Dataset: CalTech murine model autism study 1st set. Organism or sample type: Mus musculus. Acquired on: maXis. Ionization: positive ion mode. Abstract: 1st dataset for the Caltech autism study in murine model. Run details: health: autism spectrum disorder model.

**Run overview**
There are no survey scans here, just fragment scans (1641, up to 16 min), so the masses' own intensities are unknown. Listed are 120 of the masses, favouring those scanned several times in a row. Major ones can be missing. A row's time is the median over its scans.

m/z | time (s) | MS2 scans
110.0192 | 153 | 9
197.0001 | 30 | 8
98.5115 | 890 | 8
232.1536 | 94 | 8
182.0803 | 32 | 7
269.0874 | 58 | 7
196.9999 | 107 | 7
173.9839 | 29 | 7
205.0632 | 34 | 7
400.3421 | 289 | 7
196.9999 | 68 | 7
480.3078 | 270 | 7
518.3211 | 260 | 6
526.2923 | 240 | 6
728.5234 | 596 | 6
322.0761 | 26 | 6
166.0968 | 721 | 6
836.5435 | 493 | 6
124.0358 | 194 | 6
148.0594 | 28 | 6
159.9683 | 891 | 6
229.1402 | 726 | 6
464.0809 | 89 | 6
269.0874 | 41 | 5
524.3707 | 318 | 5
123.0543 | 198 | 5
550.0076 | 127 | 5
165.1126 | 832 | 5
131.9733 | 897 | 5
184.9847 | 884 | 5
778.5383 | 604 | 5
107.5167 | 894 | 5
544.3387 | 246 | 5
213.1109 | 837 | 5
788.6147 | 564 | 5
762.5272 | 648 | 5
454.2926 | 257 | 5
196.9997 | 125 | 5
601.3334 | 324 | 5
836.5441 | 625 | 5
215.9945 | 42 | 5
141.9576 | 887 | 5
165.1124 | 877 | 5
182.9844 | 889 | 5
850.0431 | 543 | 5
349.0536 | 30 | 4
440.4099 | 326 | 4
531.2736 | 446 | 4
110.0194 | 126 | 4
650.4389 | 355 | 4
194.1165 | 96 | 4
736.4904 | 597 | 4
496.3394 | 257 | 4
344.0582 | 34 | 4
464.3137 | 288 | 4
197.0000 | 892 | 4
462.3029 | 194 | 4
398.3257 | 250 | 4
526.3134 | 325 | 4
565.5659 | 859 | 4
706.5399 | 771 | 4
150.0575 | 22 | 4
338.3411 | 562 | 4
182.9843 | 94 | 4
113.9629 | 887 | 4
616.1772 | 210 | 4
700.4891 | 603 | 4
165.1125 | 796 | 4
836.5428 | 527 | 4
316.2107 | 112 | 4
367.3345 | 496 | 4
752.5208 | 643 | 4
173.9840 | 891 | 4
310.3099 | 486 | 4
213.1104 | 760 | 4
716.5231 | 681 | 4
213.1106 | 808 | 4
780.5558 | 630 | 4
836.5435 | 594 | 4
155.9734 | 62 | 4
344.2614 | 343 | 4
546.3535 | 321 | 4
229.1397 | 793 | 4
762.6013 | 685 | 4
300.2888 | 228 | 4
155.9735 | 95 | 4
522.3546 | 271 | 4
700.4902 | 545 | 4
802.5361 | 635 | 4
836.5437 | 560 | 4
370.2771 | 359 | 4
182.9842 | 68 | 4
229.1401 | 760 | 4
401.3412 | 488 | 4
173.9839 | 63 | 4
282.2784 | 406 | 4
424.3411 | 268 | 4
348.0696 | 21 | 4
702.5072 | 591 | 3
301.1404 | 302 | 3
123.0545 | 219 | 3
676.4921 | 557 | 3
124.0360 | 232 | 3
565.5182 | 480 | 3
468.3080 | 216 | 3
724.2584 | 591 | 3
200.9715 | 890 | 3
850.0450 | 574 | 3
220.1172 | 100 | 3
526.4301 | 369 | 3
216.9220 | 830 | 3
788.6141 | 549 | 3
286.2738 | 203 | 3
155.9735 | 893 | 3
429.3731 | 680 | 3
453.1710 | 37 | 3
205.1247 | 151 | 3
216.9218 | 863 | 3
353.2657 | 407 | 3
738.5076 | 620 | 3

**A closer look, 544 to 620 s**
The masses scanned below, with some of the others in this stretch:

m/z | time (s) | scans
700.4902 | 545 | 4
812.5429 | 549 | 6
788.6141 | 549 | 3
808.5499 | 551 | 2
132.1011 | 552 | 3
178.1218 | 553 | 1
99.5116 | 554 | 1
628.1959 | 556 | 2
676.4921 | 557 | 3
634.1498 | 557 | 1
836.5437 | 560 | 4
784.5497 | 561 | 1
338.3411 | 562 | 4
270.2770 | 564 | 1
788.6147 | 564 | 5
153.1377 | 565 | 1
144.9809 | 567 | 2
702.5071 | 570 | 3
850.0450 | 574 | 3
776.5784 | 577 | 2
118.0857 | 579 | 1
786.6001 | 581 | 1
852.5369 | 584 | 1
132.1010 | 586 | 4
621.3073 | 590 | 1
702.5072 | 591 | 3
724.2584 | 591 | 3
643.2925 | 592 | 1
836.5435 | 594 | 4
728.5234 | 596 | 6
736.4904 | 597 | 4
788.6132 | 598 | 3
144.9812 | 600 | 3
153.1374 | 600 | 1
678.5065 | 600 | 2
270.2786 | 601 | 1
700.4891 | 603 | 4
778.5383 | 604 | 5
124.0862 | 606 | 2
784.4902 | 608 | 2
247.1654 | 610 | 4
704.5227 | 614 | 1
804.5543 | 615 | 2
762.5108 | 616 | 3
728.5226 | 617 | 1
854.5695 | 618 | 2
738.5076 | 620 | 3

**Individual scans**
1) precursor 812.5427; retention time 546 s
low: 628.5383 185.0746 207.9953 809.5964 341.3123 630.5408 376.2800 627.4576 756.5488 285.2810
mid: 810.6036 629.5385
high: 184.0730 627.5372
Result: Probably PS 38:4, C44H78NO10P, as [M+H]+.
Peaks:
- 376.2800 = C23H38NO3+
- 756.5488 = C42H79NO8P+

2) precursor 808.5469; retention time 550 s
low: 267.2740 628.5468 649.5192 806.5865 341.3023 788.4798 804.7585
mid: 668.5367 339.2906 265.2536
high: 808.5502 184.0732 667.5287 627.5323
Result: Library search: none. No confident formula. Precursor loses C2H8NO4P to 667.5287.

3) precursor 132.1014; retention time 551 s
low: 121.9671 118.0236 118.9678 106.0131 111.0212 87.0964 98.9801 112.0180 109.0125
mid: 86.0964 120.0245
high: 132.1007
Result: Ion formula C6H14NO2+; adduct and structure open. A better scan would help confirm this.

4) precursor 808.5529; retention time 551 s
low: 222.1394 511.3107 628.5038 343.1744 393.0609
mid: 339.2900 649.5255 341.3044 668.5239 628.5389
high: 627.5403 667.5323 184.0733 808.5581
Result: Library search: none. No confident formula. Precursor loses C2H8NO4P to 667.5323.

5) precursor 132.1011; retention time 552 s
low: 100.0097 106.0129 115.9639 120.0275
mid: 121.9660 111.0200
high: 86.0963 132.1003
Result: C6H14NO2+; most likely C6H13NO2 as [M+H]+. No structure assigned. Class: Carboxylic acids and derivatives. A better scan would help confirm this.
Chance of each structure for C6H13NO2 [M+H]+:
- Leucine, CC(C)CC(N)C(=O)O (16%)
- Isoleucine, CCC(C)C(N)C(=O)O (3%)
- something else (81%)
Peaks:
- 86.0963 = C5H12N+
- 132.1003 = C6H14NO2+ precursor

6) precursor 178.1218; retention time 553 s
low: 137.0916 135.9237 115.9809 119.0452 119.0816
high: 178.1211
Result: Tentative composition C11H16NO+.

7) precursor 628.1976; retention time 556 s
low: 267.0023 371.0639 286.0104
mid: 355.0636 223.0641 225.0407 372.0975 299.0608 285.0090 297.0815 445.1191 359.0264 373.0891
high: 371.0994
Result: Reads as siloxane background ion. A better scan would help confirm this.

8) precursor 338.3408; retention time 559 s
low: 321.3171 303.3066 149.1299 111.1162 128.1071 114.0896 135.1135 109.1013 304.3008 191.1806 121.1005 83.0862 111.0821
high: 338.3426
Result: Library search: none. No confident formula. Low-mass fragments fit 128.1071 C7H14NO+, 121.1005 C9H13+, 111.1162 C8H15+, 109.1013 C8H13+.

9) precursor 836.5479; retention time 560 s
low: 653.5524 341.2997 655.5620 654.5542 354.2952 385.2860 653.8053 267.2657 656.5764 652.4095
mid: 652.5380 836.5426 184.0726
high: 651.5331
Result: Tentative composition C46H79NO10P+.

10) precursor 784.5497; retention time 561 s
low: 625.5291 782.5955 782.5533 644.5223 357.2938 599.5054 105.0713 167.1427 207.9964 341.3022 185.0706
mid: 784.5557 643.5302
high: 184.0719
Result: Tentative composition C43H79NO9P+.
Peaks:
- 167.1427 = C11H19O+
- 184.0719 = C5H15NO4P+
- 341.3022 = C21H41O3+
- 625.5291 = C38H74O4P+
- 644.5223 = C40H70NO5+

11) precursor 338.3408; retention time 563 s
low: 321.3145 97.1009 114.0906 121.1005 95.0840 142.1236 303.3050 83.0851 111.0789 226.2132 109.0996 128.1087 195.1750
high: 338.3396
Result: Tentatively the lipid FA 22:1 amide (C22H43NO, [M+H]+).
Peaks:
- 83.0851 = C6H11+
- 95.0840 = C7H11+
- 97.1009 = C7H13+
- 109.0996 = C8H13+
- 111.0789 = C7H11O+
- 114.0906 = C6H12NO+
- 121.1005 = C9H13+
- 226.2132 = C14H28NO+
- 321.3145 = C22H41O+
- 338.3396 = C22H44NO+ precursor

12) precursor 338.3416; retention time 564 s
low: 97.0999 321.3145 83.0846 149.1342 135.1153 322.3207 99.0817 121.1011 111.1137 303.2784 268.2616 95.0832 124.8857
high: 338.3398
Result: Probably FA 22:1 amide, C22H43NO, as [M+H]+.
Peaks:
- 83.0846 = C6H11+
- 97.0999 = C7H13+
- 121.1011 = C9H13+
- 135.1153 = C10H15+
- 268.2616 = C17H34NO+
- 321.3145 = C22H41O+
- 338.3398 = C22H44NO+ precursor

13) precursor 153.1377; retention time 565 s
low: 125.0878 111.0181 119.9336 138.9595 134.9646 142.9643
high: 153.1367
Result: Tentative composition C9H17N2+. A better scan would help confirm this.

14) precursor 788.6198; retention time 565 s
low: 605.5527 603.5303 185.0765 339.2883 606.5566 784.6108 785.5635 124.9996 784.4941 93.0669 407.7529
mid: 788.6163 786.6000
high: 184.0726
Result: C44H87NO8P+; most likely C44H86NO8P as [M+H]+. No structure assigned.
Peaks:
- 184.0726 = C5H15NO4P+
- 339.2883 = C21H39O3+
- 603.5303 = C39H71O4+
- 605.5527 = C42H71NO+•
- 788.6163 = C44H87NO8P+ precursor

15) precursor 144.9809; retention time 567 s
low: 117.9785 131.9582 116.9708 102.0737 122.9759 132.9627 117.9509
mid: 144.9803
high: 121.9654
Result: Tentative composition C2H7ClO3P+. A better scan would help confirm this. Some main peaks are unassigned, so the spectrum may be mixed.

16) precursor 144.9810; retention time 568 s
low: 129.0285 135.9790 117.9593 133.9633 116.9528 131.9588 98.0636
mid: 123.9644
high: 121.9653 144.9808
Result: Reads as inorganic or metal-containing ion.

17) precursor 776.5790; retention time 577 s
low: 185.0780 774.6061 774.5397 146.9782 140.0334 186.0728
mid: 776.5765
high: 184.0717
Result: Probably PC 34:1;O, C42H82NO9P, as [M+H]+.
Peaks:
- 184.0717 = C5H15NO4P+
- 776.5765 = C42H83NO9P+ precursor

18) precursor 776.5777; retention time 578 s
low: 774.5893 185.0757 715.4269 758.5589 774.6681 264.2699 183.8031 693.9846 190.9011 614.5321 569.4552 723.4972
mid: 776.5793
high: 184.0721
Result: Tentatively the lipid PC 34:1;O (C42H82NO9P, [M+H]+).
Peaks:
- 184.0721 = C5H15NO4P+
- 776.5793 = C42H83NO9P+ precursor

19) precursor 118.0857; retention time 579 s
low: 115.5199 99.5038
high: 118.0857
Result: Tentative composition C5H12NO2+. A better scan would help confirm this.

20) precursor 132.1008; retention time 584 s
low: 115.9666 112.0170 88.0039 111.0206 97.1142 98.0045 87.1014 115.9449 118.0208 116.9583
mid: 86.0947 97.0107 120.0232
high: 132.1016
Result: Tentative composition C6H14NO2+. A better scan would help confirm this.

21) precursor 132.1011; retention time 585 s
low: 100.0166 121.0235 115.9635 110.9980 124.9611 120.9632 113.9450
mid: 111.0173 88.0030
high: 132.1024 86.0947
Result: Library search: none. No confident formula. Precursor loses CH2O2 to 86.0947. Low-mass fragments fit 86.0947 C5H12N+. Commonly read as 86.0947 (leucine or isoleucine immonium), though other structures fit.

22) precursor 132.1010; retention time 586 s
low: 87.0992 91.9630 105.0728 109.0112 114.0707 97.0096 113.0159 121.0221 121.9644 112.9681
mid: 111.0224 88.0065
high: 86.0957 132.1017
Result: C6H14NO2+; most likely C6H13NO2 as [M+H]+. No structure assigned. A better scan would help confirm this.
Chance of each structure for C6H13NO2 [M+H]+:
- Leucine, CC(C)CC(N)C(=O)O (17%)
- Isoleucine, CCC(C)C(N)C(=O)O (4%)
- something else (79%)
Peaks:
- 86.0957 = C5H12N+
- 132.1017 = C6H14NO2+ precursor

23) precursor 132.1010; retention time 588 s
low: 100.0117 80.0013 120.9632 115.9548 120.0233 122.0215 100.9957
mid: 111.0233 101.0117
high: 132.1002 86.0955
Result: C6H14NO2+; most likely C6H13NO2 as [M+H]+. No structure assigned.

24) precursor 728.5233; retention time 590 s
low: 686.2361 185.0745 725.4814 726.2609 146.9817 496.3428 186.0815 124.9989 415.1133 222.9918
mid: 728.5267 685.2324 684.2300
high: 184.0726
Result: C40H75NO8P+; most likely C40H74NO8P as [M+H]+. No structure assigned. Class: Glycerophospholipids.
Peaks:
- 184.0726 = C5H15NO4P+

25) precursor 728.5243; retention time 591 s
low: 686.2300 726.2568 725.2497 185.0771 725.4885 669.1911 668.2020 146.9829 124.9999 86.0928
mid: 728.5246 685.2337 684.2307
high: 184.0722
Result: C40H75NO8P+; most likely C40H74NO8P as [M+H]+. No structure assigned. Class: Glycerophospholipids.
Peaks:
- 184.0722 = C5H15NO4P+
- 728.5246 = C40H75NO8P+ precursor

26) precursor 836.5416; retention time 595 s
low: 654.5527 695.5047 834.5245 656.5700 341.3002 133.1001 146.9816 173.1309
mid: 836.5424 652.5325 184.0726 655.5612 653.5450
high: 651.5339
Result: Ion formula C46H79NO10P+; adduct and structure open.

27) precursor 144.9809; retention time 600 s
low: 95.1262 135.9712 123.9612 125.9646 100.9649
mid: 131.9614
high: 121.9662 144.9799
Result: Reads as inorganic or metal-containing ion.

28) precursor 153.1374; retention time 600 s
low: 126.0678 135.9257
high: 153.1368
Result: Tentative composition C9H17N2+. A better scan would help confirm this.

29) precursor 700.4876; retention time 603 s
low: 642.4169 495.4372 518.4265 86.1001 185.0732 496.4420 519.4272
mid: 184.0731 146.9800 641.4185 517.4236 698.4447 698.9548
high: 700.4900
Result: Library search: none. No confident formula.

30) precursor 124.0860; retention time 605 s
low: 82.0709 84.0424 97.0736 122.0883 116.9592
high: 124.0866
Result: Tentative composition C6H10N3+. A better scan would help confirm this.

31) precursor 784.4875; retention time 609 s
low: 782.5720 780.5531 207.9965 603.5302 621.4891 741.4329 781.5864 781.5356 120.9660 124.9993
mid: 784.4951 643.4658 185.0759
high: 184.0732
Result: Tentative composition C43H72NNaO8P+.
Peaks:
- 207.9965 = C3H8NNaO6P+

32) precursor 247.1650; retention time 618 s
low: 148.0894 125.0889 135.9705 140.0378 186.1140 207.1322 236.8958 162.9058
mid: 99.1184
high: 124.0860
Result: Tentative composition C12H19N6+. A better scan would help confirm this.
Peaks:
- 124.0860 = C6H10N3+
- 207.1322 = C9H15N6+

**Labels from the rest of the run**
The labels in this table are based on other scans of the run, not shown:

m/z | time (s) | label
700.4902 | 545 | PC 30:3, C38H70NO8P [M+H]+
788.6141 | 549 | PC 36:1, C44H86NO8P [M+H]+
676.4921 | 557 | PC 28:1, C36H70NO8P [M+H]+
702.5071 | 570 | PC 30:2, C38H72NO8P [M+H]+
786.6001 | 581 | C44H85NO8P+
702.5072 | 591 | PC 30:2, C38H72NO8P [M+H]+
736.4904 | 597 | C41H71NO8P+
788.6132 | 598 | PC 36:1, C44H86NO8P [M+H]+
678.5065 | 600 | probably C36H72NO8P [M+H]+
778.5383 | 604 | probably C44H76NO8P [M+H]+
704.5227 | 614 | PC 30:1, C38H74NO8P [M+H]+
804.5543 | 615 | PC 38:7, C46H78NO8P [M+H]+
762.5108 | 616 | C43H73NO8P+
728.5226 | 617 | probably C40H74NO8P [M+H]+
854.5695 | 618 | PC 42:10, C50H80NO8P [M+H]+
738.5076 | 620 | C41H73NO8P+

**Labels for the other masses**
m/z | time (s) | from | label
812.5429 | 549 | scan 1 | likely PS 38:4, C44H78NO10P [M+H]+
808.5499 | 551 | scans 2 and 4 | no label
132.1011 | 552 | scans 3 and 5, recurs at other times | probably C6H13NO2 [M+H]+ (perhaps background, or a peak's tail)
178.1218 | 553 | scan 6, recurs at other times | tentatively C11H16NO+ (perhaps background, or a peak's tail)
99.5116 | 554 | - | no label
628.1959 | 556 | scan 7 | probably a siloxane background ion
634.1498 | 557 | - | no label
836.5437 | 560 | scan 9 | tentatively C46H79NO10P+
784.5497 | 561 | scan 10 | tentatively C43H79NO9P+
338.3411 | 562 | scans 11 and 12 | likely FA 22:1 amide, C22H43NO [M+H]+, usually a lab contaminant
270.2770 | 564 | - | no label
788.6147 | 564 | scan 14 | probably C44H86NO8P [M+H]+
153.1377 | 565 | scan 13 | tentatively C9H17N2+
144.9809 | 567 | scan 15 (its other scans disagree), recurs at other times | tentatively C2H7ClO3P+ (the spectrum may be mixed) (perhaps background, or a peak's tail)
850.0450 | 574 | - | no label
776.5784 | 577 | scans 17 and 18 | likely PC 34:1;O, C42H82NO9P [M+H]+
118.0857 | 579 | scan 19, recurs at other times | tentatively C5H12NO2+ (perhaps background, or a peak's tail)
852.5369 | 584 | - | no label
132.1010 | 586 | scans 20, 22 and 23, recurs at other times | probably C6H13NO2 [M+H]+ (perhaps background, or a peak's tail)
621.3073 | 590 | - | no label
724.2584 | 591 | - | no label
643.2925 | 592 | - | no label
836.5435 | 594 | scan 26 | probably C46H79NO10P+
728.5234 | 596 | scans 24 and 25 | probably C40H74NO8P [M+H]+
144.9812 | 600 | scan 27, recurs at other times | probably an inorganic or metal-containing ion (perhaps background, or a peak's tail)
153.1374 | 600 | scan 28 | tentatively C9H17N2+
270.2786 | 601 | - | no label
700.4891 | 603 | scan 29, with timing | probably [M+Na]+ of the molecule that gives 678.5065 (C36H72NO8P)
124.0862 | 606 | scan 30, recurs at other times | tentatively C6H10N3+ (perhaps background, or a peak's tail)
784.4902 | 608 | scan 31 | tentatively C43H72NNaO8P+
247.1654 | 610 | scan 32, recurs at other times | tentatively C12H19N6+ (perhaps background, or a peak's tail)

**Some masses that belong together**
- At 600 s, 2 masses probably come from one molecule, C36H72NO8P: 678.5065 [M+H]+ and 700.4891 [M+Na]+.